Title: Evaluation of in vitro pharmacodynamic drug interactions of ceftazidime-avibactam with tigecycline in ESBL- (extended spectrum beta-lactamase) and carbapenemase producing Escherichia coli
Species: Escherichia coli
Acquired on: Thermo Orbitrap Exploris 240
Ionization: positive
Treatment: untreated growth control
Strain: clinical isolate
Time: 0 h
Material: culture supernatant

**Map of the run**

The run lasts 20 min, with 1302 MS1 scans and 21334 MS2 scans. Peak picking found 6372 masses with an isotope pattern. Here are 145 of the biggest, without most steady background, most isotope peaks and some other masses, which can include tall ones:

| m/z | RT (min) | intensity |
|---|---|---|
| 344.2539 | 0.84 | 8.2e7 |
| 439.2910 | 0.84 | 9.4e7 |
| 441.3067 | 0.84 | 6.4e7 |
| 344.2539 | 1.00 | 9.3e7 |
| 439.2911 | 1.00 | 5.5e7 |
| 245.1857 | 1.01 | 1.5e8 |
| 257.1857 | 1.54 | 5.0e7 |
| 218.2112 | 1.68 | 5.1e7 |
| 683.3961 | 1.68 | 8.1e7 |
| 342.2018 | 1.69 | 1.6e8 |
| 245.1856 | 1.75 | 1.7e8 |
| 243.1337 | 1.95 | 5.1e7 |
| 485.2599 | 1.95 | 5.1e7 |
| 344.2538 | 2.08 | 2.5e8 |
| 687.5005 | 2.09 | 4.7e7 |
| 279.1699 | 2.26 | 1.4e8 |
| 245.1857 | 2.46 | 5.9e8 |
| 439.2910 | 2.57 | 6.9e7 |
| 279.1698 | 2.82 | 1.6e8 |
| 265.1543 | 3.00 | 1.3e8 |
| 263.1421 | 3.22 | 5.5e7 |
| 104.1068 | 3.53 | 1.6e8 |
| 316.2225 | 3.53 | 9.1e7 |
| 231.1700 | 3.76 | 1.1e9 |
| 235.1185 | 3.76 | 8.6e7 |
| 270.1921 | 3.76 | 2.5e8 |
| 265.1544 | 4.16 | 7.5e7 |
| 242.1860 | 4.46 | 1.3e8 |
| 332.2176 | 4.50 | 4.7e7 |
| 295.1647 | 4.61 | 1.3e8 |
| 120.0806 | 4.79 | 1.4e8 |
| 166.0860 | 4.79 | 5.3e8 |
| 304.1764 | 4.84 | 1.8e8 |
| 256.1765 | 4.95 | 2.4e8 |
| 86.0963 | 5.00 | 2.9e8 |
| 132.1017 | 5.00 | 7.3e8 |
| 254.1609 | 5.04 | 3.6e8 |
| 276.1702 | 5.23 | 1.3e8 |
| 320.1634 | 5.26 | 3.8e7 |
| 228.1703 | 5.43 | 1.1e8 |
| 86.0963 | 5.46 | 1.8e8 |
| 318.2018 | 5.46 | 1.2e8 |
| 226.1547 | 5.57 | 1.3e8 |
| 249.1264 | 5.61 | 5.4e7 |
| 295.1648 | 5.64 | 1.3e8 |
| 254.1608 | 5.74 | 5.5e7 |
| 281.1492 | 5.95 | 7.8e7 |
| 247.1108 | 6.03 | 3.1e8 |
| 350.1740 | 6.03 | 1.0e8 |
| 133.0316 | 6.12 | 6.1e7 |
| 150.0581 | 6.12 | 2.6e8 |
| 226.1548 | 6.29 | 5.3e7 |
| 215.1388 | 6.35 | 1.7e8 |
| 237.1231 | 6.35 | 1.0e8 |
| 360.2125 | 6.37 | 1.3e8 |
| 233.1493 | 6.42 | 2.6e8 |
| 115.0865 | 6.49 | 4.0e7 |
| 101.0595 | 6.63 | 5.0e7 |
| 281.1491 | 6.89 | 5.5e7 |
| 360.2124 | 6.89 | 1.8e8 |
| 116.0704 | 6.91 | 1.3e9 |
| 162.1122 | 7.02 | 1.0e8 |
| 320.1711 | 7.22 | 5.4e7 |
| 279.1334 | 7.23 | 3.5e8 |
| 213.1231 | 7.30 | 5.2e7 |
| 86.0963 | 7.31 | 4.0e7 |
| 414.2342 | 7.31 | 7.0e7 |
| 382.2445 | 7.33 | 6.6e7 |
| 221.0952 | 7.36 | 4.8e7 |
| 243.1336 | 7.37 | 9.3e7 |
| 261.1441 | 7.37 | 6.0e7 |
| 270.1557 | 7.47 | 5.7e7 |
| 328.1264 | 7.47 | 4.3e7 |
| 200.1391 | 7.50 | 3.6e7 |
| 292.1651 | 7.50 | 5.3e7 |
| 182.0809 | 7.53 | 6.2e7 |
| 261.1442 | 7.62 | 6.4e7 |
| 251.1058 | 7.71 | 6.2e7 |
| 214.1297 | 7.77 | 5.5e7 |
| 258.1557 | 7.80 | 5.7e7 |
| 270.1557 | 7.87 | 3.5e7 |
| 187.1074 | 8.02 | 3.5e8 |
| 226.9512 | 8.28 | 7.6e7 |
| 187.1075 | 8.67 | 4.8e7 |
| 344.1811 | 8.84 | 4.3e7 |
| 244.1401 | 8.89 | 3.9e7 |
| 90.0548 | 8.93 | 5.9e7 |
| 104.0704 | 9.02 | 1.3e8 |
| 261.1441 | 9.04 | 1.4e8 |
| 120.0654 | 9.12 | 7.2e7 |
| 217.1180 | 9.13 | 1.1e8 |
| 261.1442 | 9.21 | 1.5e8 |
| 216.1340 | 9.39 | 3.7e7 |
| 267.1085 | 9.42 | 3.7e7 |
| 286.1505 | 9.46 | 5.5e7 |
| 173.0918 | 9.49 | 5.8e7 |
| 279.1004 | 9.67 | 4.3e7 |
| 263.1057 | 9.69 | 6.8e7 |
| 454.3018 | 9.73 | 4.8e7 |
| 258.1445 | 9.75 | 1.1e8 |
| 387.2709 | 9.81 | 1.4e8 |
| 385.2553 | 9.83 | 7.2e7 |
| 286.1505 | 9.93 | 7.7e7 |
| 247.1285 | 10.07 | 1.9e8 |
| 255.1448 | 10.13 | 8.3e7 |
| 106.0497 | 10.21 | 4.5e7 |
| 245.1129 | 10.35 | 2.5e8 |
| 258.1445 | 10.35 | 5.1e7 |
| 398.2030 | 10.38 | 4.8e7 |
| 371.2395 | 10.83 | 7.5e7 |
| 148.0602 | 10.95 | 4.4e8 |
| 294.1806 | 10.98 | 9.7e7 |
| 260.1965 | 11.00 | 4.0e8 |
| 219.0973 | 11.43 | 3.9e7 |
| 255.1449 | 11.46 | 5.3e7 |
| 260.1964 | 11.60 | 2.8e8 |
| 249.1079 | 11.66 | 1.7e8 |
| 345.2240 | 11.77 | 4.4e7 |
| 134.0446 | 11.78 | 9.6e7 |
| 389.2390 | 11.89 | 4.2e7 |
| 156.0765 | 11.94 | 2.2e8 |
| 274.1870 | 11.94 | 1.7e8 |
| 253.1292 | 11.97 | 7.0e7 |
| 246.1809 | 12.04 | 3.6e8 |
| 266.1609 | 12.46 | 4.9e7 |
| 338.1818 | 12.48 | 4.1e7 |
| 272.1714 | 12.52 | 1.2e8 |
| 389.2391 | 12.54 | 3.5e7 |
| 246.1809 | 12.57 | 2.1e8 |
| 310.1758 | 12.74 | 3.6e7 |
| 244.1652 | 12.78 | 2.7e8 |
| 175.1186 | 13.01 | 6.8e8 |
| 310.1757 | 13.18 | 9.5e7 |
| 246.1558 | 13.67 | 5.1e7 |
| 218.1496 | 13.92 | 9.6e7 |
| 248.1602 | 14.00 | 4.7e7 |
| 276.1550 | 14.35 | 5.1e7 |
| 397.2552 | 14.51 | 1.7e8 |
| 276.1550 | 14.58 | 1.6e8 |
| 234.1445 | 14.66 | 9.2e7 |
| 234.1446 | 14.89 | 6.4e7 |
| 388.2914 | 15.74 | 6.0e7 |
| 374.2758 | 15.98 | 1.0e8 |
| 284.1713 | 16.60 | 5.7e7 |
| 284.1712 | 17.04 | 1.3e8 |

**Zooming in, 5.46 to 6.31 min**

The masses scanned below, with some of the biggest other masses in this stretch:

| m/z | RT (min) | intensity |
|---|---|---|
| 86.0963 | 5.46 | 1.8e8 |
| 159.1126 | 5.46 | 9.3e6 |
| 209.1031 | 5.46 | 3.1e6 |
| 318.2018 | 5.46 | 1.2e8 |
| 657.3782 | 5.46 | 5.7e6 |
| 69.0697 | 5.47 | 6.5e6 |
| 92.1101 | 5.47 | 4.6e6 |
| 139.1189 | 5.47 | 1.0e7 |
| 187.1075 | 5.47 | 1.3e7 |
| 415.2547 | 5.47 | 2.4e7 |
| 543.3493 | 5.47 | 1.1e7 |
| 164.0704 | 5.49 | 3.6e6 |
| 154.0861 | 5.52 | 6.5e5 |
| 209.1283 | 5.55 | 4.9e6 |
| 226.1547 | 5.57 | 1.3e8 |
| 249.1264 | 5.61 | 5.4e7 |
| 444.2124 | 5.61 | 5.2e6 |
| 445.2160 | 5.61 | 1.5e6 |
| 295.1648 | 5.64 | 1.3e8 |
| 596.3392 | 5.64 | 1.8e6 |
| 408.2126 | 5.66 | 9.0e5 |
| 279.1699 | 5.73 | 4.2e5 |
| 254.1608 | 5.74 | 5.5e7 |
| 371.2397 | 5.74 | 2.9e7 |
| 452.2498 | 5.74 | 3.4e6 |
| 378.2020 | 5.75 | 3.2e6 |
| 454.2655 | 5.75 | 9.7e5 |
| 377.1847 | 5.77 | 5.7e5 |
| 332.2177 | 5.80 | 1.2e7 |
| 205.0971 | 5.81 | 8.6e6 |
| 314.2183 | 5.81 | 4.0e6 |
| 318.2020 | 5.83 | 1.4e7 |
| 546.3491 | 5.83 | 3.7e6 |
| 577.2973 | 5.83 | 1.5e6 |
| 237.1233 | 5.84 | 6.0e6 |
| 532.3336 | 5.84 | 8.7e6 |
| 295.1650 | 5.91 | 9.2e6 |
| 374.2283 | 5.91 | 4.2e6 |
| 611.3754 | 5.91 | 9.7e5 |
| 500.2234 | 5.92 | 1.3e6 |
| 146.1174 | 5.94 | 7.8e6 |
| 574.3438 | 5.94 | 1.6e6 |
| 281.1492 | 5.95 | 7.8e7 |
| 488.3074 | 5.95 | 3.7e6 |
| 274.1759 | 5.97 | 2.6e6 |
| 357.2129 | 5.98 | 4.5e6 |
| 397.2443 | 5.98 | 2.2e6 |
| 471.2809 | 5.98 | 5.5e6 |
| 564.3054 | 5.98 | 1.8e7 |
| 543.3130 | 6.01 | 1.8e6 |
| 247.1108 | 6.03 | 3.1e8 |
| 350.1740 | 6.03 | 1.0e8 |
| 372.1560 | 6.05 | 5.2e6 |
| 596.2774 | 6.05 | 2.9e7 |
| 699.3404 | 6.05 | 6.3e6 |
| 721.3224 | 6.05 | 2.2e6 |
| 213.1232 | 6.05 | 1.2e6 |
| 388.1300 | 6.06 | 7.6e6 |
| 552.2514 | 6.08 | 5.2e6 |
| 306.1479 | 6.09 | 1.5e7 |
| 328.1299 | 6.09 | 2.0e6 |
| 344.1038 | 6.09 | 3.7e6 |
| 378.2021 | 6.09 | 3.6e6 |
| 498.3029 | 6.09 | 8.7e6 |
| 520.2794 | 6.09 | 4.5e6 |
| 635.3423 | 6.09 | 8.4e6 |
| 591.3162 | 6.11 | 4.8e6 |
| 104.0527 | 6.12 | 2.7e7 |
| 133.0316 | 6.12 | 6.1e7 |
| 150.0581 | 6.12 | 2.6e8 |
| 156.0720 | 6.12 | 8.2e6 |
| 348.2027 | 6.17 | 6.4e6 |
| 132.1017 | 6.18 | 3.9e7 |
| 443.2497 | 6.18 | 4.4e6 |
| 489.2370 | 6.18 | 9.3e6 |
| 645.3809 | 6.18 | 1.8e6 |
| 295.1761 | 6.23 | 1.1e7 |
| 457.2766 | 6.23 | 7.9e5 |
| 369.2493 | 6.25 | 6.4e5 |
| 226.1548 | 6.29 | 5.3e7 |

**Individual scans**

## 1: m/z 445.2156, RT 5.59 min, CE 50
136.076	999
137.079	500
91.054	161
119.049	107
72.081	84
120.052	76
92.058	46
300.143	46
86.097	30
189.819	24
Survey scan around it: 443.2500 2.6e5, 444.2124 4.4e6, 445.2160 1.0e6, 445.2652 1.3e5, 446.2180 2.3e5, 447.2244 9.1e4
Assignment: [M+H]+ of C23H29N3O6; a weak lead is Tyr-Tyr-Val, CC(C)C(NC(=O)C(Cc1ccc(O)cc1)NC(=O)C(N)Cc1ccc(O)cc1)C(=O)O or something close to it. The selected precursor is its M+1 isotope peak. Estimated probability 0.67.

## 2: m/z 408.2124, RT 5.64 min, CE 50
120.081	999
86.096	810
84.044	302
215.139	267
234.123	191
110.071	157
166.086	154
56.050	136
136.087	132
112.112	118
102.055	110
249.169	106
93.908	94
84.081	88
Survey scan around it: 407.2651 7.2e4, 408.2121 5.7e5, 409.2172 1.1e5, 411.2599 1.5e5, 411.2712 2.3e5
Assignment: Fragment formulas: 215.139 C10H19N2O3+, 120.081 C8H10N+, 86.096 C5H12N+, 84.044 C4H6NO+. [M+H]+ of C20H29N3O6; a weak lead is Glu-Leu-Phe, CC(C)CC(NC(=O)C(N)CCC(=O)O)C(=O)NC(Cc1ccccc1)C(=O)O or something close to it. Estimated probability 0.52.
Chance of each structure for C20H29N3O6 [M+H]+:
0.09 Glu-Leu-Phe, CC(C)CC(NC(=O)C(N)CCC(=O)O)C(=O)NC(Cc1ccccc1)C(=O)O
0.07 Glu-Ile-Phe, CCC(C)C(NC(=O)C(N)CCC(=O)O)C(=O)NC(Cc1ccccc1)C(=O)O
0.84 not listed

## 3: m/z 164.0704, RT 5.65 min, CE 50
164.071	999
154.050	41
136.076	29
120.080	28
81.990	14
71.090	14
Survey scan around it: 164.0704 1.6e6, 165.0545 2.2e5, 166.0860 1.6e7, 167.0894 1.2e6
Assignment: Precursor loses CO to 136.076, CO2 to 120.080. Assigned ions: 136.076 C8H10NO+, 120.080 C8H10N+. Ion formula probably C9H10NO2+.

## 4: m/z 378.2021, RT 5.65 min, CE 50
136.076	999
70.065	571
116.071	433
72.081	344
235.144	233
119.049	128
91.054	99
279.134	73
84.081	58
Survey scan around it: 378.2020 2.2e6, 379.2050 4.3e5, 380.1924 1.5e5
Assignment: C19H28N3O5+; most likely C19H27N3O5 as [M+H]+. No structure assigned. Estimated probability 0.97.
Chance of each structure for C19H27N3O5 [M+H]+:
0.27 Val-Tyr-Pro, CC(C)C(N)C(=O)NC(Cc1ccc(O)cc1)C(=O)N1CCCC1C(=O)O
0.20 Tyr-Val-Pro, CC(C)C(NC(=O)C(N)Cc1ccc(O)cc1)C(=O)N1CCCC1C(=O)O
0.53 not listed

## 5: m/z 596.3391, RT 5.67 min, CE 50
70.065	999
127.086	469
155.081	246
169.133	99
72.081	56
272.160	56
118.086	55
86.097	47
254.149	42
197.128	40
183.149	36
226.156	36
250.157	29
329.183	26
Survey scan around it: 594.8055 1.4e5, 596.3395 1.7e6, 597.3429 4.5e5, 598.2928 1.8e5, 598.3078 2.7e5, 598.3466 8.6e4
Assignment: Ion formula C27H46N7O8+; adduct and structure open. Estimated probability 0.93. Class: Polypeptides.

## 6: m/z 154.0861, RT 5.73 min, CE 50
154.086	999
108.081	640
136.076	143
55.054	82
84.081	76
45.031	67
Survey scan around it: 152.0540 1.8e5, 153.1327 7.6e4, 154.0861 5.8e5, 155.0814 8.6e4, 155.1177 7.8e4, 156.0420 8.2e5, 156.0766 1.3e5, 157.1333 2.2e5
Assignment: Precursor loses H2O to 136.076, CH2O2 to 108.081. C8H12NO2+; most likely C8H11NO2 as [M+H]+. No structure assigned. Estimated probability 0.90.

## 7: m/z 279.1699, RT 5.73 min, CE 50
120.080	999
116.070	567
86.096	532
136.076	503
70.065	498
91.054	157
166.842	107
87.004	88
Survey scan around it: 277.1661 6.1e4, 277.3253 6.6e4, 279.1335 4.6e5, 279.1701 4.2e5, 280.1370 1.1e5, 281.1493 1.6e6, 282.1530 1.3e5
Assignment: C15H23N2O3+; most likely C15H22N2O3 as [M+H]+. No structure assigned. A better scan would help confirm this. Estimated probability 0.87. The spectrum may be mixed.
Chance of each structure for C15H22N2O3 [M+H]+:
0.19 Phenylalanylisoleucine, CCC(C)C(NC(=O)C(N)Cc1ccccc1)C(=O)O
0.05 H-Leu-Phe-OH, CC(C)CC(N)C(=O)NC(Cc1ccccc1)C(=O)O
0.76 not listed

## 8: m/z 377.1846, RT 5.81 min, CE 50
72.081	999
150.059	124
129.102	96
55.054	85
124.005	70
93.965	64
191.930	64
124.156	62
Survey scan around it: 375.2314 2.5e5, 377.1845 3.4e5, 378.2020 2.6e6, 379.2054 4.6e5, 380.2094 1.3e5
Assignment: C15H29N4O5S+; most likely C15H28N4O5S as [M+H]+. No structure assigned. Estimated probability 0.98.

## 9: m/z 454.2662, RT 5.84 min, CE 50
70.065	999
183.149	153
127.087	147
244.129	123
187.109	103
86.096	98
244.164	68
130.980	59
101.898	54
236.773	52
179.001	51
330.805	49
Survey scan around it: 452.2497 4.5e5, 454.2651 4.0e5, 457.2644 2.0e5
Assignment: Assigned ions: 183.149 C10H19N2O+, 70.065 C4H8N+. C21H36N5O6+; most likely C21H35N5O6 as [M+H]+. No structure assigned. Estimated probability 0.97.

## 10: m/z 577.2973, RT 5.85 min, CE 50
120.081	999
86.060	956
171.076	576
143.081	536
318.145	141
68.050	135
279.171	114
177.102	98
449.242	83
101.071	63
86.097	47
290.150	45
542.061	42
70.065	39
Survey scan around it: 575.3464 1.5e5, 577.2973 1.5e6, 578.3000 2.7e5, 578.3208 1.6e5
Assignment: C27H41N6O8+; most likely C27H40N6O8 as [M+H]+. No structure assigned. Estimated probability 0.99.

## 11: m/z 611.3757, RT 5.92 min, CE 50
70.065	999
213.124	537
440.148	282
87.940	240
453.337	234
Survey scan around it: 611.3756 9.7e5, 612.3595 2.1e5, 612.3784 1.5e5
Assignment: Low-mass fragments fit 70.065 C4H8N+. Commonly read as 70.065 (proline immonium), though other structures fit. Candidate ion formulas, none certain: C27H56N4O9P+ 0.19. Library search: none.

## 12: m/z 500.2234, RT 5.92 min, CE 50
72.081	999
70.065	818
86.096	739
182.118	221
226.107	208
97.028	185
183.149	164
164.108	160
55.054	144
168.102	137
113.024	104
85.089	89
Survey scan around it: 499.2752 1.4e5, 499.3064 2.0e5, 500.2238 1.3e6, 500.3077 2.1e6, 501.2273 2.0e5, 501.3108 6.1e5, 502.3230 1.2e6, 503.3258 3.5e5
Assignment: Low-mass fragments fit 97.028 C5H5O2+, 86.096 C5H12N+, 72.081 C4H10N+, 70.065 C4H8N+, 55.054 C4H7+. Commonly read as 86.096 (leucine or isoleucine immonium), 70.065 (proline immonium), though other structures fit. Formula: undetermined. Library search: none. The spectrum may be mixed.

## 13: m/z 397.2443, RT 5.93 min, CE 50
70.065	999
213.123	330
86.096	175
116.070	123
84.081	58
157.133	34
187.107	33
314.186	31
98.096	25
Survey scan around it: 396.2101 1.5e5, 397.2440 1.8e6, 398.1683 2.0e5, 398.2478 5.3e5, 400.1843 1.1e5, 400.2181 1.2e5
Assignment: C19H33N4O5+; most likely C19H32N4O5 as [M+H]+. No structure assigned. Estimated probability 0.99.
Chance of each structure for C19H32N4O5 [M+H]+:
0.05 CC(C)CC(N)C(=O)NC(C)C(=O)N1CCCC1C(=O)N1CCCC1C(=O)O (in silico)
0.04 CC(C)CC(NC(=O)C(C)N)C(=O)N1CCCC1C(=O)N1CCCC1C(=O)O (in silico)
0.04 CCC(C)C(NC(=O)C(C)N)C(=O)N1CCCC1C(=O)N1CCCC1C(=O)O (in silico)
0.03 CCC(C)C(N)C(=O)NC(C)C(=O)N1CCCC1C(=O)N1CCCC1C(=O)O (in silico)
0.84 not listed

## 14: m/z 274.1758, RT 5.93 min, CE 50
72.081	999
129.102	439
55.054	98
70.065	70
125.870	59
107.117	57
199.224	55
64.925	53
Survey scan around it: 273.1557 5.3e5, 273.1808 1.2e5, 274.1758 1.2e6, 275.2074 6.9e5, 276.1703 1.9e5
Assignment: Peaks explained: 129.102 C6H13N2O+, 72.081 C4H10N+, 70.065 C4H8N+, 55.054 C4H7+. C12H24N3O4+; most likely C12H23N3O4 as [M+H]+. No structure assigned. Estimated probability 0.98.

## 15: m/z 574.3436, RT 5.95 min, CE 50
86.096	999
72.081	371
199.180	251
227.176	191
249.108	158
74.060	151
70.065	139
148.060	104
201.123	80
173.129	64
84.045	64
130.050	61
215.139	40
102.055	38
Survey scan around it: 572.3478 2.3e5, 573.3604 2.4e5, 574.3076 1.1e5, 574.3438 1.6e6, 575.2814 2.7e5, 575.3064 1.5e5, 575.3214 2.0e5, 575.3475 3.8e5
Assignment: Ion formula C26H48N5O9+; adduct and structure open. Estimated probability 0.99.

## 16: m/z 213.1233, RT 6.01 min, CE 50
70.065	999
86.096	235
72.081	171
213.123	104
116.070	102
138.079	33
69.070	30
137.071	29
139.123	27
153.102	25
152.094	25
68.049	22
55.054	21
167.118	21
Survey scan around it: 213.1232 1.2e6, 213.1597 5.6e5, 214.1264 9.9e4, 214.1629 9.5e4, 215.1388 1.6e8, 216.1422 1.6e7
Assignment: Level 3: related to the [M+H]+ ion of Pro-ile, CCC(C)C(NC(=O)C1CCCN1)C(=O)O, with -CH4 (-16.0313 Da). 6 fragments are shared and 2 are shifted. That gives C10H16N2O3 ([M+H]+).

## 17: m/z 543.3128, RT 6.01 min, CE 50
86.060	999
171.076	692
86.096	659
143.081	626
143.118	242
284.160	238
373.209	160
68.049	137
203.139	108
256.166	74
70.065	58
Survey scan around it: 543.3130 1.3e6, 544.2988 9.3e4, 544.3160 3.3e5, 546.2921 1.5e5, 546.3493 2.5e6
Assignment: Assigned product ions: 171.076 C7H11N2O3+, 86.096 C5H12N+, 86.060 C4H8NO+. C24H43N6O8+; most likely C24H42N6O8 as [M+H]+. No structure assigned. Estimated probability 0.99.

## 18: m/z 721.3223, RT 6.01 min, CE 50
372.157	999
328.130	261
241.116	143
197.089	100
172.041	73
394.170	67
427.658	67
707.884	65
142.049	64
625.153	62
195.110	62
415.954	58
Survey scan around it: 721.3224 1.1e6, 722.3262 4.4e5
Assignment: Ion formula C28H54N6NaO10S2+; adduct and structure open. Estimated probability 0.98.

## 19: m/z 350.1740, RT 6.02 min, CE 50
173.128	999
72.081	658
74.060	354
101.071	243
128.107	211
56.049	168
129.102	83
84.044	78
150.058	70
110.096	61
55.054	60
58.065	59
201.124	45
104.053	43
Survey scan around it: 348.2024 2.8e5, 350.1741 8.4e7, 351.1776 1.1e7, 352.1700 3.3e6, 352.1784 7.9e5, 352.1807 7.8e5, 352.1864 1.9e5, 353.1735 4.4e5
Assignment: Fragment formulas: 173.128 C8H17N2O2+, 101.071 C4H9N2O+, 74.060 C3H8NO+, 72.081 C4H10N+. [M+H]+ of C14H27N3O5S; a weak lead is Thr-Val-Met, CSCCC(NC(=O)C(NC(=O)C(N)C(C)O)C(C)C)C(=O)O or something close to it. Estimated probability 0.68.

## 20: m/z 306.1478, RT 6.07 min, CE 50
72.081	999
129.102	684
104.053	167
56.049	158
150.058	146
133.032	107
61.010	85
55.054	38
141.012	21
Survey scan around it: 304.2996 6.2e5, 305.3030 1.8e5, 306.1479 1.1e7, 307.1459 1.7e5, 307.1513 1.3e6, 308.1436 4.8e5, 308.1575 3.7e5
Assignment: C12H24N3O4S+; most likely C12H23N3O4S as [M+H]+. No structure assigned. Estimated probability 0.98.
Chance of each structure for C12H23N3O4S [M+H]+:
0.23 Val-Gly-Met, CSCCC(NC(=O)CNC(=O)C(N)C(C)C)C(=O)O
0.10 Gly-Val-Met, CSCCC(NC(=O)C(NC(=O)CN)C(C)C)C(=O)O
0.67 not listed

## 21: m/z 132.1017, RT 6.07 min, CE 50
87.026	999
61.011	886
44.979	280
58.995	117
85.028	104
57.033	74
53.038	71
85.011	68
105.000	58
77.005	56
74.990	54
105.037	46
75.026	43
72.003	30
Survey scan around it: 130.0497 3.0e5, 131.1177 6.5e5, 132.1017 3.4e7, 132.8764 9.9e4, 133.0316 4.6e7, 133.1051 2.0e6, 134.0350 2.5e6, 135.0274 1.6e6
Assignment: Fragment formulas: 57.033 C3H5O+, 53.038 C4H5+. Ion formula C6H14NO2+; adduct and structure open. May be an in-source fragment. Some main peaks are unassigned, so the spectrum may be mixed.

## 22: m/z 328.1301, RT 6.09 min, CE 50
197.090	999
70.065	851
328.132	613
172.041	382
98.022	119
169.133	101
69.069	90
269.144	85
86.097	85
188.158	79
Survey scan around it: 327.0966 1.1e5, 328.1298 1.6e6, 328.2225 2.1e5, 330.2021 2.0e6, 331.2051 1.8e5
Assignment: Elutes with scan 20, and the two masses fit one molecule, C12H23N3O4S, as [M+H]+ there and [M+Na]+ here. Going by this scan only: Low-mass fragments fit 70.065 C4H8N+, 69.069 C5H9+. Commonly read as 70.065 (proline immonium), though other structures fit. Formula: undetermined. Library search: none.

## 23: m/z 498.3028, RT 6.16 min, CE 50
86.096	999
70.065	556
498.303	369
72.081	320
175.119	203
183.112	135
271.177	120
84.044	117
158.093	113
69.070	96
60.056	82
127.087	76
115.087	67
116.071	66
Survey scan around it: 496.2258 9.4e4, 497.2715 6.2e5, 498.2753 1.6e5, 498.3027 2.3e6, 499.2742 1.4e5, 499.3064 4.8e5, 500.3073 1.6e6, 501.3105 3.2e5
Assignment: Ion formula C22H40N7O6+; adduct and structure open. Estimated probability 0.97.

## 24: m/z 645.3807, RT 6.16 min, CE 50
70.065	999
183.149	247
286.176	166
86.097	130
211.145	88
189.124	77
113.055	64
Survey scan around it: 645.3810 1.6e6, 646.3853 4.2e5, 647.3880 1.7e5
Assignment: Assigned ions: 286.176 C13H24N3O4+, 183.149 C10H19N2O+, 70.065 C4H8N+. Formula only (level 4): C38H49FN4O4, [M+H]+.

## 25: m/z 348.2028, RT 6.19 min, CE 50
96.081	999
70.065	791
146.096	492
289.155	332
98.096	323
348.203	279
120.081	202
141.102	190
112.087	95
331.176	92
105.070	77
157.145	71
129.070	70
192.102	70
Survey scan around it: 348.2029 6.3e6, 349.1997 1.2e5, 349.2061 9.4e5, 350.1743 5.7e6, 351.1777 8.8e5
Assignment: Fragments: 289.155 C16H21N2O3+, 146.096 C10H12N+, 120.081 C8H10N+, 98.096 C6H12N+, 96.081 C6H10N+, 70.065 C4H8N+. Ion formula C17H26N5O3+; adduct and structure open. Estimated probability 0.93.

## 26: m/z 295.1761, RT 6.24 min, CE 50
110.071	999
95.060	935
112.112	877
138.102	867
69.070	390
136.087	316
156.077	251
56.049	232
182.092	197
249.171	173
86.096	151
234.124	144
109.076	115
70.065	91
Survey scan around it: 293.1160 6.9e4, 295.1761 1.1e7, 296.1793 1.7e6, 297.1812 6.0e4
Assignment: C14H23N4O3+; most likely C14H22N4O3 as [M+H]+. No structure assigned. Estimated probability 0.80.

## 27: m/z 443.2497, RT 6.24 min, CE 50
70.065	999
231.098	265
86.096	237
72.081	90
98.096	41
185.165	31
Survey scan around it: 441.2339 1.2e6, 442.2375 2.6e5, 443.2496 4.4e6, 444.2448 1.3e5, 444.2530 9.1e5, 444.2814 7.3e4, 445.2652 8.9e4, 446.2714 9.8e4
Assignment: Assigned product ions: 231.098 C9H15N2O5+, 86.096 C5H12N+, 72.081 C4H10N+, 70.065 C4H8N+. C20H35N4O7+; most likely C20H34N4O7 as [M+H]+. No structure assigned. Estimated probability 0.99.
Chance of each structure for C20H34N4O7 [M+H]+:
0.08 CCC(C)C(N)C(=O)NC(C(=O)N1CCCC1C(=O)NC(CC(=O)O)C(=O)O)C(C)C (in silico)
0.03 CCC(C)C(NC(=O)C(N)C(C)C)C(=O)N1CCCC1C(=O)NC(CC(=O)O)C(=O)O (in silico)
0.89 not listed

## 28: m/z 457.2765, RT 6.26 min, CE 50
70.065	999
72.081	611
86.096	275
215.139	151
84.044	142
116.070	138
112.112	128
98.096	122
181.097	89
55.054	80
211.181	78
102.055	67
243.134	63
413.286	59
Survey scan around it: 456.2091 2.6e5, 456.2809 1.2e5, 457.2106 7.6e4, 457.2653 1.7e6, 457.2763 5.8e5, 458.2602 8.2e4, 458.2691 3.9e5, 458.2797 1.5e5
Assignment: Low-mass fragments fit 116.070 C5H10NO2+, 86.096 C5H12N+, 84.044 C4H6NO+, 72.081 C4H10N+, 70.065 C4H8N+. Commonly read as 86.096 (leucine or isoleucine immonium), 70.065 (proline immonium), though other structures fit. Formula: undetermined. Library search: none. The spectrum may be mixed.

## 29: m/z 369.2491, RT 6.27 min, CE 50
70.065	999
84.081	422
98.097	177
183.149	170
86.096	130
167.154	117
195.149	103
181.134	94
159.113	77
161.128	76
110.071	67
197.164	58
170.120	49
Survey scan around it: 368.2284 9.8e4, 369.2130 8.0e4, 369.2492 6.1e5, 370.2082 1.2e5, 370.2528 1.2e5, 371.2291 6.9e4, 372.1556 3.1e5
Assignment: Fragments: 183.149 C10H19N2O+, 98.097 C6H12N+, 84.081 C5H10N+, 70.065 C4H8N+. Ion formula probably C18H33N4O4+. Estimated probability 0.65.

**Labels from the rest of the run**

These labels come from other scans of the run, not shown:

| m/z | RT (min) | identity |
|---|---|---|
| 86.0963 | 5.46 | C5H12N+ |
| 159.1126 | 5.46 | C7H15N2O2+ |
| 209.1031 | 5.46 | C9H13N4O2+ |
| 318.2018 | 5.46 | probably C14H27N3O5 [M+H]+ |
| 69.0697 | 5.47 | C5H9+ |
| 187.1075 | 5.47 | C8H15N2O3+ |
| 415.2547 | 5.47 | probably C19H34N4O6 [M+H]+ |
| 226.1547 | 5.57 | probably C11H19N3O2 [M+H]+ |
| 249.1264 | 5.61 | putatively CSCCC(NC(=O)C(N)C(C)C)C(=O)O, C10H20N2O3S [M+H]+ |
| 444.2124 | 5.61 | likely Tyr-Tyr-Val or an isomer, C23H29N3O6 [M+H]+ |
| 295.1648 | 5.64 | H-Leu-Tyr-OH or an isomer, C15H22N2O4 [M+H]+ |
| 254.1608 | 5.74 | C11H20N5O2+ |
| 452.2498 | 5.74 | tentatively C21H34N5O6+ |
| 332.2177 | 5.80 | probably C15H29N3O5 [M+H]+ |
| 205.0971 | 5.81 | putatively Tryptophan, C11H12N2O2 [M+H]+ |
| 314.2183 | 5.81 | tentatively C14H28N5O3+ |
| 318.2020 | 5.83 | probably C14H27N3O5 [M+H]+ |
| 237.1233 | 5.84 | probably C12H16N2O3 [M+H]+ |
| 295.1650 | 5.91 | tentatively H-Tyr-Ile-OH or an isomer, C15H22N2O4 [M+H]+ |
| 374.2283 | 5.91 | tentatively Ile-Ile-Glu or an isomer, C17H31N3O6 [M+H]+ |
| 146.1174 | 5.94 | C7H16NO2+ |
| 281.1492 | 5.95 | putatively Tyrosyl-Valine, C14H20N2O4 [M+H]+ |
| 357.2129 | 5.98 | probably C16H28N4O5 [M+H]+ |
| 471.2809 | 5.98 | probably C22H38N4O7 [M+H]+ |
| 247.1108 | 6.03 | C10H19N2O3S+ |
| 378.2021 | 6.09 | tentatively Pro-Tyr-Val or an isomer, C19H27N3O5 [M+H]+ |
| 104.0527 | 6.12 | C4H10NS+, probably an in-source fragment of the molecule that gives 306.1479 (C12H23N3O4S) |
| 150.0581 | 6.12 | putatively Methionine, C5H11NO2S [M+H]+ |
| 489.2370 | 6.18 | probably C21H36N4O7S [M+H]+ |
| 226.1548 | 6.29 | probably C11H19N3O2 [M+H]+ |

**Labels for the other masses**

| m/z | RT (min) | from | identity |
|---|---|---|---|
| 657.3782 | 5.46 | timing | probably [2M+Na]+ of the molecule that gives 318.2018 (C14H27N3O5) |
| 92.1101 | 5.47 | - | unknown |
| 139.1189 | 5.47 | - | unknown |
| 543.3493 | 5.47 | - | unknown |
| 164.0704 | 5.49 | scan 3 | tentatively C9H10NO2+ |
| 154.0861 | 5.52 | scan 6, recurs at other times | probably C8H11NO2 [M+H]+ (perhaps background, or a peak's tail) |
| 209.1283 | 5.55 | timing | probably [M+H-NH3]+ of the molecule that gives 226.1547 (C11H19N3O2) |
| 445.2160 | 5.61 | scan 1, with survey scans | probably an isotope peak of 444.2124 |
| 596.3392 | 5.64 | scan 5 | C27H46N7O8+ |
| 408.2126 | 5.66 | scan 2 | tentatively Glu-Leu-Phe or an isomer, C20H29N3O6 [M+H]+ |
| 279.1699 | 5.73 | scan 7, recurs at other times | probably C15H22N2O3 [M+H]+ (the spectrum may be mixed) (perhaps background, or a peak's tail) |
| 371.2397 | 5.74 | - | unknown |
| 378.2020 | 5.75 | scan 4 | probably C19H27N3O5 [M+H]+ |
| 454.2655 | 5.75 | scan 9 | probably C21H35N5O6 [M+H]+ |
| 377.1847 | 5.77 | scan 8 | probably C15H28N4O5S [M+H]+ |
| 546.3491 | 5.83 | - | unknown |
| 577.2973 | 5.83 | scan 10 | probably C27H40N6O8 [M+H]+ |
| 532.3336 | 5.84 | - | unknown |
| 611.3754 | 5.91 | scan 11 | unknown |
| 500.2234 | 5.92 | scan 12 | unknown |
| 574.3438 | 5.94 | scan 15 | C26H48N5O9+ |
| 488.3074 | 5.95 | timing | probably [M+NH4]+ of the molecule that gives 471.2809 (C22H38N4O7) |
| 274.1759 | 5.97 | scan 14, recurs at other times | probably C12H23N3O4 [M+H]+ (perhaps background, or a peak's tail) |
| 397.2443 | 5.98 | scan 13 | probably C19H32N4O5 [M+H]+ |
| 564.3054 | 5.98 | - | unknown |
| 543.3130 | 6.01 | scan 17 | probably C24H42N6O8 [M+H]+ |
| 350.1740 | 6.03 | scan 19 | tentatively Thr-Val-Met or an isomer, C14H27N3O5S [M+H]+ |
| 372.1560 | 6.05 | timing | probably [M+Na]+ of the molecule that gives 350.1740 (tentatively Thr-Val-Met or an isomer) |
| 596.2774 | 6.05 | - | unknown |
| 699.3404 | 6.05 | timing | probably [2M+H]+ of the molecule that gives 350.1740 (tentatively Thr-Val-Met or an isomer) |
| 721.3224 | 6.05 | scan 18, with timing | probably [2M+Na]+ of the molecule that gives 350.1740 (tentatively Thr-Val-Met or an isomer) |
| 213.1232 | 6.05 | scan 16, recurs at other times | probably C10H16N2O3 [M+H]+ (perhaps background, or a peak's tail) |
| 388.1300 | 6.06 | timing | probably [M+K]+ of the molecule that gives 350.1740 (tentatively Thr-Val-Met or an isomer) |
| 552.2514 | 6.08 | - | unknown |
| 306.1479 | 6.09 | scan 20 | probably C12H23N3O4S [M+H]+ |
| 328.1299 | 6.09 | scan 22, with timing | probably [M+Na]+ of the molecule that gives 306.1479 (C12H23N3O4S) |
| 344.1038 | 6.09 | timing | probably [M+K]+ of the molecule that gives 306.1479 (C12H23N3O4S) |
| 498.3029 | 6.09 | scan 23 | C22H40N7O6+ |
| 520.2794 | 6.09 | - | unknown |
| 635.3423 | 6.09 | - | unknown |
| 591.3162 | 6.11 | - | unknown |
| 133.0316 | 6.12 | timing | probably [M+H-NH3]+ of the molecule that gives 150.0581 (putatively Methionine) |
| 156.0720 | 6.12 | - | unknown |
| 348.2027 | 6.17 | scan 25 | C17H26N5O3+ |
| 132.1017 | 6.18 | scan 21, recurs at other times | probably C6H14NO2+ (the spectrum may be mixed) (perhaps background, or a peak's tail) |
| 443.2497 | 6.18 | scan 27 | probably C20H34N4O7 [M+H]+ |
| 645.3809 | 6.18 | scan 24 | probably C38H49FN4O4 [M+H]+ |
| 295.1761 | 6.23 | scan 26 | probably C14H22N4O3 [M+H]+ |
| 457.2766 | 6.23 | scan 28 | unknown |
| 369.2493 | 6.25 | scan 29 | tentatively C18H33N4O4+ |

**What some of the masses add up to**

- At 5.46 min, 2 masses probably come from one molecule, C14H27N3O5: 318.2018 [M+H]+ and 657.3782 [2M+Na]+.
- At 5.57 min, 2 masses probably come from one molecule, C11H19N3O2: 226.1547 [M+H]+ and 209.1283 [M+H-NH3]+.
- At 5.98 min, 2 masses probably come from one molecule, C22H38N4O7: 471.2809 [M+H]+ and 488.3074 [M+NH4]+.
- At 6.03 min, 5 masses probably come from one molecule, tentatively Thr-Val-Met or an isomer (C14H27N3O5S): 350.1740 [M+H]+, 372.1560 [M+Na]+, 388.1300 [M+K]+, 699.3404 [2M+H]+ and 721.3224 [2M+Na]+.
- At 6.09 min, 4 masses probably come from one molecule, C12H23N3O4S: 306.1479 [M+H]+, 328.1299 [M+Na]+, 344.1038 [M+K]+ and 104.0527 fragment.
- At 6.12 min, 2 masses probably come from one molecule, putatively Methionine (C5H11NO2S): 150.0581 [M+H]+ and 133.0316 [M+H-NH3]+.